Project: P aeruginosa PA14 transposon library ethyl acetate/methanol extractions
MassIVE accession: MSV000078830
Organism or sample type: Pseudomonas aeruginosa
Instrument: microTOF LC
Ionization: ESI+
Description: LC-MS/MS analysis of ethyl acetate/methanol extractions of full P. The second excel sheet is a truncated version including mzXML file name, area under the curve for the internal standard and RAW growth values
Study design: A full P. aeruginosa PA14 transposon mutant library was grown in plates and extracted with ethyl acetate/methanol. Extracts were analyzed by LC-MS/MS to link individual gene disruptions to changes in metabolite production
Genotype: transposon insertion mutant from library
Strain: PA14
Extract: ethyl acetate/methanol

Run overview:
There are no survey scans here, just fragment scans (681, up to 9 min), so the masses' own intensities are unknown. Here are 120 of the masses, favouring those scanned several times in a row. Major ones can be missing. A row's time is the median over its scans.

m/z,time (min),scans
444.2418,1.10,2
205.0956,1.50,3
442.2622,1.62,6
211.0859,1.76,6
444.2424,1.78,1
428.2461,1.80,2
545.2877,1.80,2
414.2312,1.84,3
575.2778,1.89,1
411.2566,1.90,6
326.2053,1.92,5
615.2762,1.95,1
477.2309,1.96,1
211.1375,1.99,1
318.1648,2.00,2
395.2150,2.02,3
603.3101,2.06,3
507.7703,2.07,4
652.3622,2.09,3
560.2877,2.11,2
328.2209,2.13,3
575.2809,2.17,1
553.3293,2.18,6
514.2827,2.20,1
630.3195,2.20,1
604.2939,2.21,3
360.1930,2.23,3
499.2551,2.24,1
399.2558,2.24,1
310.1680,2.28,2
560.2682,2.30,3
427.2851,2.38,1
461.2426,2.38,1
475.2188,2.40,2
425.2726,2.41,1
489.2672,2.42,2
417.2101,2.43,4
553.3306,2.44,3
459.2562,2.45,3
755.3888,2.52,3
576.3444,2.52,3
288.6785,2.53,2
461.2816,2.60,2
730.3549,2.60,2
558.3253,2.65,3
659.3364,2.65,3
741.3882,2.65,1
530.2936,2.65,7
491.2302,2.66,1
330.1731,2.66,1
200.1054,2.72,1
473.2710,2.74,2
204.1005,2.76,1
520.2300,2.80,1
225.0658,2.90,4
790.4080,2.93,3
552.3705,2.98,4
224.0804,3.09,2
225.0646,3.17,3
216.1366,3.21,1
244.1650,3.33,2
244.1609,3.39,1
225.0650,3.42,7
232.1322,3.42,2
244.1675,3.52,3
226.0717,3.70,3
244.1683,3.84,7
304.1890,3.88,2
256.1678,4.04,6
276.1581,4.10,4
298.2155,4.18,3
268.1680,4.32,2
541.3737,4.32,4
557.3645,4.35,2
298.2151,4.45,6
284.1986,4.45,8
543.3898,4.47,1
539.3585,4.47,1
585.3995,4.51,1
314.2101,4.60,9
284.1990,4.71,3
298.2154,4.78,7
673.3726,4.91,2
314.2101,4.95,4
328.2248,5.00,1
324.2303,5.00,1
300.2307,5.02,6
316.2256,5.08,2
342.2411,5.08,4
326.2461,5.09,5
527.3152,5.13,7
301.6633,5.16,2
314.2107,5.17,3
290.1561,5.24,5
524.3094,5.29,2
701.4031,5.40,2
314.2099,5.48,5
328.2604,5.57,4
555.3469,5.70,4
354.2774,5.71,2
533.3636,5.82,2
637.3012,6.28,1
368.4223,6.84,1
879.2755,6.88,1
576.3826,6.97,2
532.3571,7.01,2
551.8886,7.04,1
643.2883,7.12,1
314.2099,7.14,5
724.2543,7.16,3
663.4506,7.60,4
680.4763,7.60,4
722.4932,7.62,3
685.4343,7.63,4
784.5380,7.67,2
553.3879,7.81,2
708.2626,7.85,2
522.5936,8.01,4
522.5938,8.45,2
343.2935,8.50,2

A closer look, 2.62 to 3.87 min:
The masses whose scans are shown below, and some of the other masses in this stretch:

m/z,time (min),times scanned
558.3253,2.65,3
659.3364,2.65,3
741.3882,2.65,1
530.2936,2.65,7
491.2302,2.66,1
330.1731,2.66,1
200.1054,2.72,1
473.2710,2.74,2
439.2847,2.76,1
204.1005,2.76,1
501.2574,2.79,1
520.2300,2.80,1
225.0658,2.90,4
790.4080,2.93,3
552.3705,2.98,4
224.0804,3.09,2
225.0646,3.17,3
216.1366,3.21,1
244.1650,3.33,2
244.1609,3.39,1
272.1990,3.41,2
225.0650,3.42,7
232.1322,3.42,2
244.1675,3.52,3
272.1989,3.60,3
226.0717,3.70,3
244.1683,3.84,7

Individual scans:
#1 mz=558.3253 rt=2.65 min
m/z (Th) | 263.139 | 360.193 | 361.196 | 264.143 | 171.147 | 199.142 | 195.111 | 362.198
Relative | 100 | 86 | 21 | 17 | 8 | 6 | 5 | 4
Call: Likely CC(C)C(N)C(=O)NC(C(=O)N1CCCC1C(=O)N1CCCC1C(=O)NC(Cc1ccccc1)C(=O)O)C(C)C or a close isomer (C29H43N5O6, [M+H]+). Class: Polypeptides.
Fragment ions: 263.139 C14H19N2O3+ | 360.193 C19H26N3O4+

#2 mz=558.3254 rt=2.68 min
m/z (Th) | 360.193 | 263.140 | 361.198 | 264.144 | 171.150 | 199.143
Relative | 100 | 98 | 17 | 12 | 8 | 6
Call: Likely CC(C)C(N)C(=O)NC(C(=O)N1CCCC1C(=O)N1CCCC1C(=O)NC(Cc1ccccc1)C(=O)O)C(C)C or a close isomer (C29H43N5O6, [M+H]+). Class: Polypeptides.
Fragment ions: 171.150 C9H19N2O+ | 199.143 C10H19N2O2+ | 263.140 C14H19N2O3+ | 360.193 C19H26N3O4+

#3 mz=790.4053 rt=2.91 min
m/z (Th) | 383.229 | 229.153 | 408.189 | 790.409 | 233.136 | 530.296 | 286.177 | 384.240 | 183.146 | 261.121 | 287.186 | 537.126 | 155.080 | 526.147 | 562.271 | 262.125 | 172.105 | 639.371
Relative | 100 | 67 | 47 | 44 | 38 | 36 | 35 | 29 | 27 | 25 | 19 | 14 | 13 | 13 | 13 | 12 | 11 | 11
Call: Ion formula probably C41H56N7O9+.
Fragment ions: 229.153 C11H21N2O3+ | 790.409 C41H56N7O9+ precursor
Candidates for C41H55N7O9 [M+H]+, with the chance of each: CCC(C)C(NC(=O)C1CCCN1C(=O)CNC(=O)C1CCCN1C(=O)C(Cc1ccccc1)NC(=O)C1CCCN1C(=O)C(N)Cc1ccc(O)cc1)C(=O)O, p=0.43 | something else, p=0.57

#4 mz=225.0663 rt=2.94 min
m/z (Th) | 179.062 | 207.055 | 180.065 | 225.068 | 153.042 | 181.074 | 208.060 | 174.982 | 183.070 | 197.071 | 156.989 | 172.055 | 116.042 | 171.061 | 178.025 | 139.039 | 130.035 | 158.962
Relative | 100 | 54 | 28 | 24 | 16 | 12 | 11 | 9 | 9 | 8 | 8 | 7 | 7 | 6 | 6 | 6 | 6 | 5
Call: Best structure, with high confidence: phenazine-1-carboxylic acid, O=C(O)c1cccc2nc3ccccc3nc12 (C13H8N2O2, [M+H]+). Class: Diazanaphthalenes. This scan alone may not settle the call.
Fragment ions: 179.062 C12H7N2+ (loss of CH2O2) | 181.074 C12H9N2+ (loss of CO2) | 197.071 C12H9N2O+ (loss of CO) | 207.055 C13H7N2O+ (loss of H2O)
Candidates for C13H8N2O2 [M+H]+, with the chance of each: phenazine-1-carboxylic acid, O=C(O)c1cccc2nc3ccccc3nc12, p=0.92 | something else, p=0.08

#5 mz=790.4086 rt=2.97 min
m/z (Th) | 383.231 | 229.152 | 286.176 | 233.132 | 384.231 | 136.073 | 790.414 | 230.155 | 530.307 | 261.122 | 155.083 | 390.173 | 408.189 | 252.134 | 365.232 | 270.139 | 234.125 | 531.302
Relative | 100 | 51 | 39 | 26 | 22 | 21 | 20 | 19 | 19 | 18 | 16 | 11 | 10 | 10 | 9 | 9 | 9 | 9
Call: Likely formula C41H55N7O9 ([M+H]+, ion C41H56N7O9+). This scan alone may not settle the call.
Fragment ions: 155.083 C7H11N2O2+ | 229.152 C11H21N2O3+ | 233.132 C18H17+ | 234.125 C12H16N3O2+ | 252.134 C12H18N3O3+ | 270.139 C7H20N5O6+ | 790.414 C41H56N7O9+ precursor
Candidates for C41H55N7O9 [M+H]+, with the chance of each: CCC(C)C(NC(=O)C1CCCN1C(=O)CNC(=O)C1CCCN1C(=O)C(Cc1ccccc1)NC(=O)C1CCCN1C(=O)C(N)Cc1ccc(O)cc1)C(=O)O, p=0.48 | something else, p=0.52

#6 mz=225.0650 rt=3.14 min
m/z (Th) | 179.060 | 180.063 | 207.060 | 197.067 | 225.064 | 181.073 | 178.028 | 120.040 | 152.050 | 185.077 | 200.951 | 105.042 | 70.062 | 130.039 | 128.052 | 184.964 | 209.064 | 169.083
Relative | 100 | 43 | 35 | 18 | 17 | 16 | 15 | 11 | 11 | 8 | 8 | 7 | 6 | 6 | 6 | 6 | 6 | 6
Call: [M+H]+ of C13H8N2O2, probably phenazine-1-carboxylic acid, O=C(O)c1cccc2nc3ccccc3nc12. This scan alone may not settle the call.
Fragment ions: 152.050 C11H6N+ (loss of C2H3NO2) | 179.060 C12H7N2+ (loss of CH2O2) | 225.064 C13H9N2O2+ precursor
Candidates for C13H8N2O2 [M+H]+, with the chance of each: phenazine-1-carboxylic acid, O=C(O)c1cccc2nc3ccccc3nc12, p=0.81 | something else, p=0.19

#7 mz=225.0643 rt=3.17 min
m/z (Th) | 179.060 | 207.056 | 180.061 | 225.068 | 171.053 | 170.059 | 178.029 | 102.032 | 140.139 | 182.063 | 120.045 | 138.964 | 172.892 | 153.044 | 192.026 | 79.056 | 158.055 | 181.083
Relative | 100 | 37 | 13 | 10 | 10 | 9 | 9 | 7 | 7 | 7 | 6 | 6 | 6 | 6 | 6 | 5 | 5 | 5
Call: [M+H]+ of C13H8N2O2; best candidate, uncertain: phenazine-1-carboxylic acid, O=C(O)c1cccc2nc3ccccc3nc12. This scan alone may not settle the call.
Fragment ions: 102.032 C7H4N+ | 120.045 C7H6NO+ | 170.059 C11H8NO+ (loss of C2HNO) | 171.053 C10H7N2O+ (loss of C3H2O) | 179.060 C12H7N2+ (loss of CH2O2) | 207.056 C13H7N2O+ (loss of H2O) | 225.068 C13H9N2O2+ precursor
Candidates for C13H8N2O2 [M+H]+, with the chance of each: phenazine-1-carboxylic acid, O=C(O)c1cccc2nc3ccccc3nc12, p=0.65 | something else, p=0.35

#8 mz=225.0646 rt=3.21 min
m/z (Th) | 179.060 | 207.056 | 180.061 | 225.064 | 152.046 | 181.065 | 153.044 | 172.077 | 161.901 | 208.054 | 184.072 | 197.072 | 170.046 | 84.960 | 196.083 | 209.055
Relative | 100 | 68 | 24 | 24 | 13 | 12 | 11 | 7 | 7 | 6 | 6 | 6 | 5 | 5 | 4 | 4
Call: [M+H]+ of C13H8N2O2; best candidate, uncertain: phenazine-1-carboxylic acid, O=C(O)c1cccc2nc3ccccc3nc12. This scan alone may not settle the call.
Fragment ions: 179.060 C12H7N2+ (loss of CH2O2) | 197.072 C12H9N2O+ (loss of CO) | 207.056 C13H7N2O+ (loss of H2O) | 225.064 C13H9N2O2+ precursor
Candidates for C13H8N2O2 [M+H]+, with the chance of each: phenazine-1-carboxylic acid, O=C(O)c1cccc2nc3ccccc3nc12, p=0.55 | something else, p=0.45

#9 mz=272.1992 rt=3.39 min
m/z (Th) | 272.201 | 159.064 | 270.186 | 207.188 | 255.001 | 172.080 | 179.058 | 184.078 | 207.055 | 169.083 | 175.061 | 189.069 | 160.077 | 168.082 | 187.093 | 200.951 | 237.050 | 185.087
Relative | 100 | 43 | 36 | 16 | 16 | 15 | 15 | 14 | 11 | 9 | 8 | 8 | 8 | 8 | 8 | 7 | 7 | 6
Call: Ion formula probably C18H26NO+. This scan alone may not settle the call.

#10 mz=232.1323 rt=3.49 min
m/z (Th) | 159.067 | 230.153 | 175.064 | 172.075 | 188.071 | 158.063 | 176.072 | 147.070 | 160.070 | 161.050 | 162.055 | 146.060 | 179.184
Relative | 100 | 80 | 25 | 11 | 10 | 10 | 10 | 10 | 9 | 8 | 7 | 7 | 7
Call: Likely formula C14H17NO2 ([M+H]+, ion C14H18NO2+).
Fragment ions: 146.060 C9H8NO+ (loss of C5H10O) | 162.055 C9H8NO2+ (loss of C5H10) | 172.075 C11H10NO+ (loss of C3H8O) | 176.072 C10H10NO2+ (loss of C4H8) | 188.071 C11H10NO2+ (loss of C3H8)

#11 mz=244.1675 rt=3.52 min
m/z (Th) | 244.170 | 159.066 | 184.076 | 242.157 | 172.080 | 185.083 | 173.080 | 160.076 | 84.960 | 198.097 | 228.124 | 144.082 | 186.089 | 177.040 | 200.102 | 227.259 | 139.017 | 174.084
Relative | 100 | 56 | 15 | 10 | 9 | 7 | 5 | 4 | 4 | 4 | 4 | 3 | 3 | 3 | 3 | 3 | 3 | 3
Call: [M+H]+ of C16H21NO, probably HHQ, CCCCCCCc1cc(=O)c2ccccc2[nH]1.
Fragment ions: 144.082 C10H10N+ | 160.076 C10H10NO+ from *Cc1cc(=O)c2ccccc2[nH]1 | 186.089 C12H12NO+ from *CCCc1cc(=O)c2ccccc2[nH]1 | 244.170 C16H22NO+ precursor
Candidates for C16H21NO [M+H]+, with the chance of each: HHQ, CCCCCCCc1cc(=O)c2ccccc2[nH]1, p=0.84 | something else, p=0.16

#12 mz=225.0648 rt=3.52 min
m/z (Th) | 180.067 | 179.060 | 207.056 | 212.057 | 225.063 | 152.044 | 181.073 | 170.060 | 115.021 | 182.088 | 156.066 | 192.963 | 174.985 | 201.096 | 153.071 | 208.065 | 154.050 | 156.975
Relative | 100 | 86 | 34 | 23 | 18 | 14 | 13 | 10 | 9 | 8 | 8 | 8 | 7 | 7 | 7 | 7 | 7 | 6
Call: [M+H]+ of C13H8N2O2, probably phenazine-1-carboxylic acid, O=C(O)c1cccc2nc3ccccc3nc12. Class: Diazanaphthalenes.
Fragment ions: 153.071 C12H9+ (loss of CN2O2) | 170.060 C11H8NO+ (loss of C2HNO) | 179.060 C12H7N2+ (loss of CH2O2) | 207.056 C13H7N2O+ (loss of H2O)
Candidates for C13H8N2O2 [M+H]+, with the chance of each: phenazine-1-carboxylic acid, O=C(O)c1cccc2nc3ccccc3nc12, p=0.86 | something else, p=0.14

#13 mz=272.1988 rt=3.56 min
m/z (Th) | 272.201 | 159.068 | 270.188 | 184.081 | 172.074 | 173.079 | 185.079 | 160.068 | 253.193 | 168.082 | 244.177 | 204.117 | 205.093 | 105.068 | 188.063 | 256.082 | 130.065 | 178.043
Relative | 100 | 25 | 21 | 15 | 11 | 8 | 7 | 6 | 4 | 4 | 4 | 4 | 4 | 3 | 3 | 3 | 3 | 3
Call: Likely formula C18H25NO ([M+H]+, ion C18H26NO+).

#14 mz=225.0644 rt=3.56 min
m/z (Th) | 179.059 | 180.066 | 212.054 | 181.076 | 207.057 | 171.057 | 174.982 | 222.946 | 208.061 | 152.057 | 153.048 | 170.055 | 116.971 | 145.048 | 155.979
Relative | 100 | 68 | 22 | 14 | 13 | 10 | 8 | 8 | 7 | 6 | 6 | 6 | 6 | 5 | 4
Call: Ion formula probably C13H9N2O2+. This scan alone may not settle the call.
Fragment ions: 171.057 C10H7N2O+ (loss of C3H2O) | 179.059 C12H7N2+ (loss of CH2O2) | 181.076 C12H9N2+ (loss of CO2) | 207.057 C13H7N2O+ (loss of H2O)
Candidates for C13H8N2O2 [M+H]+, with the chance of each: phenazine-1-carboxylic acid, O=C(O)c1cccc2nc3ccccc3nc12, p=0.43 | something else, p=0.57

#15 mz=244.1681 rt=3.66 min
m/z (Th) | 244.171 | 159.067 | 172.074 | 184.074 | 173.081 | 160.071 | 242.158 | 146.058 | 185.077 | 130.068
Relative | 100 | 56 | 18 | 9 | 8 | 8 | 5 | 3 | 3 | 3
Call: Ion formula probably C16H22NO+. This scan alone may not settle the call.
Fragment ions: 172.074 C11H10NO+ (loss of C5H12) | 244.171 C16H22NO+ precursor

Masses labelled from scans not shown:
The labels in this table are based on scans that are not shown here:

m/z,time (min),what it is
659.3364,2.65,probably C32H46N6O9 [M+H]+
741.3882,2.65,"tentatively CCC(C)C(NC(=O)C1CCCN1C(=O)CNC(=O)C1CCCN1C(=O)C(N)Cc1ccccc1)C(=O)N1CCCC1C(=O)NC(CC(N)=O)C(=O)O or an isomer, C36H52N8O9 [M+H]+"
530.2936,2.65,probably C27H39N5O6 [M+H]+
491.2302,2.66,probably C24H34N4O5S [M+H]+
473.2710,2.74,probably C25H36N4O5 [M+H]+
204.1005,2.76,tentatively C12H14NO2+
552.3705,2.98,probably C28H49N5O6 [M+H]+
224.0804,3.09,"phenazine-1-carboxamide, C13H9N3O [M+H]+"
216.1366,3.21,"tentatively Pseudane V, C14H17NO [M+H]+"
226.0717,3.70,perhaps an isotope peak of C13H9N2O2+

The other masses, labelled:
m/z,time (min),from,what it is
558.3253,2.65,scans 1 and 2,"likely CC(C)C(N)C(=O)NC(C(=O)N1CCCC1C(=O)N1CCCC1C(=O)NC(Cc1ccccc1)C(=O)O)C(C)C or an isomer, C29H43N5O6 [M+H]+"
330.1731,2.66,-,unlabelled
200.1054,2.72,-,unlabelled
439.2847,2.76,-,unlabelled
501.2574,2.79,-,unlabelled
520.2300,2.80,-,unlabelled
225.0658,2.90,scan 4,"likely phenazine-1-carboxylic acid, C13H8N2O2 [M+H]+"
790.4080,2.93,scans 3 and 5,probably C41H55N7O9 [M+H]+
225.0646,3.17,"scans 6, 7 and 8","likely phenazine-1-carboxylic acid, C13H8N2O2 [M+H]+"
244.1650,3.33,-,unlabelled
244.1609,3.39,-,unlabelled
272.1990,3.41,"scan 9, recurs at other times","tentatively C18H26NO+ (perhaps background, or a peak's tail)"
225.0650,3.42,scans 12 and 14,"likely phenazine-1-carboxylic acid, C13H8N2O2 [M+H]+"
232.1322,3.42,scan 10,probably C14H17NO2 [M+H]+
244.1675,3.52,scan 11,"likely HHQ, C16H21NO [M+H]+"
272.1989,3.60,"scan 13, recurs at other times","probably C18H25NO [M+H]+ (perhaps background, or a peak's tail)"
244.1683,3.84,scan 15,tentatively C16H22NO+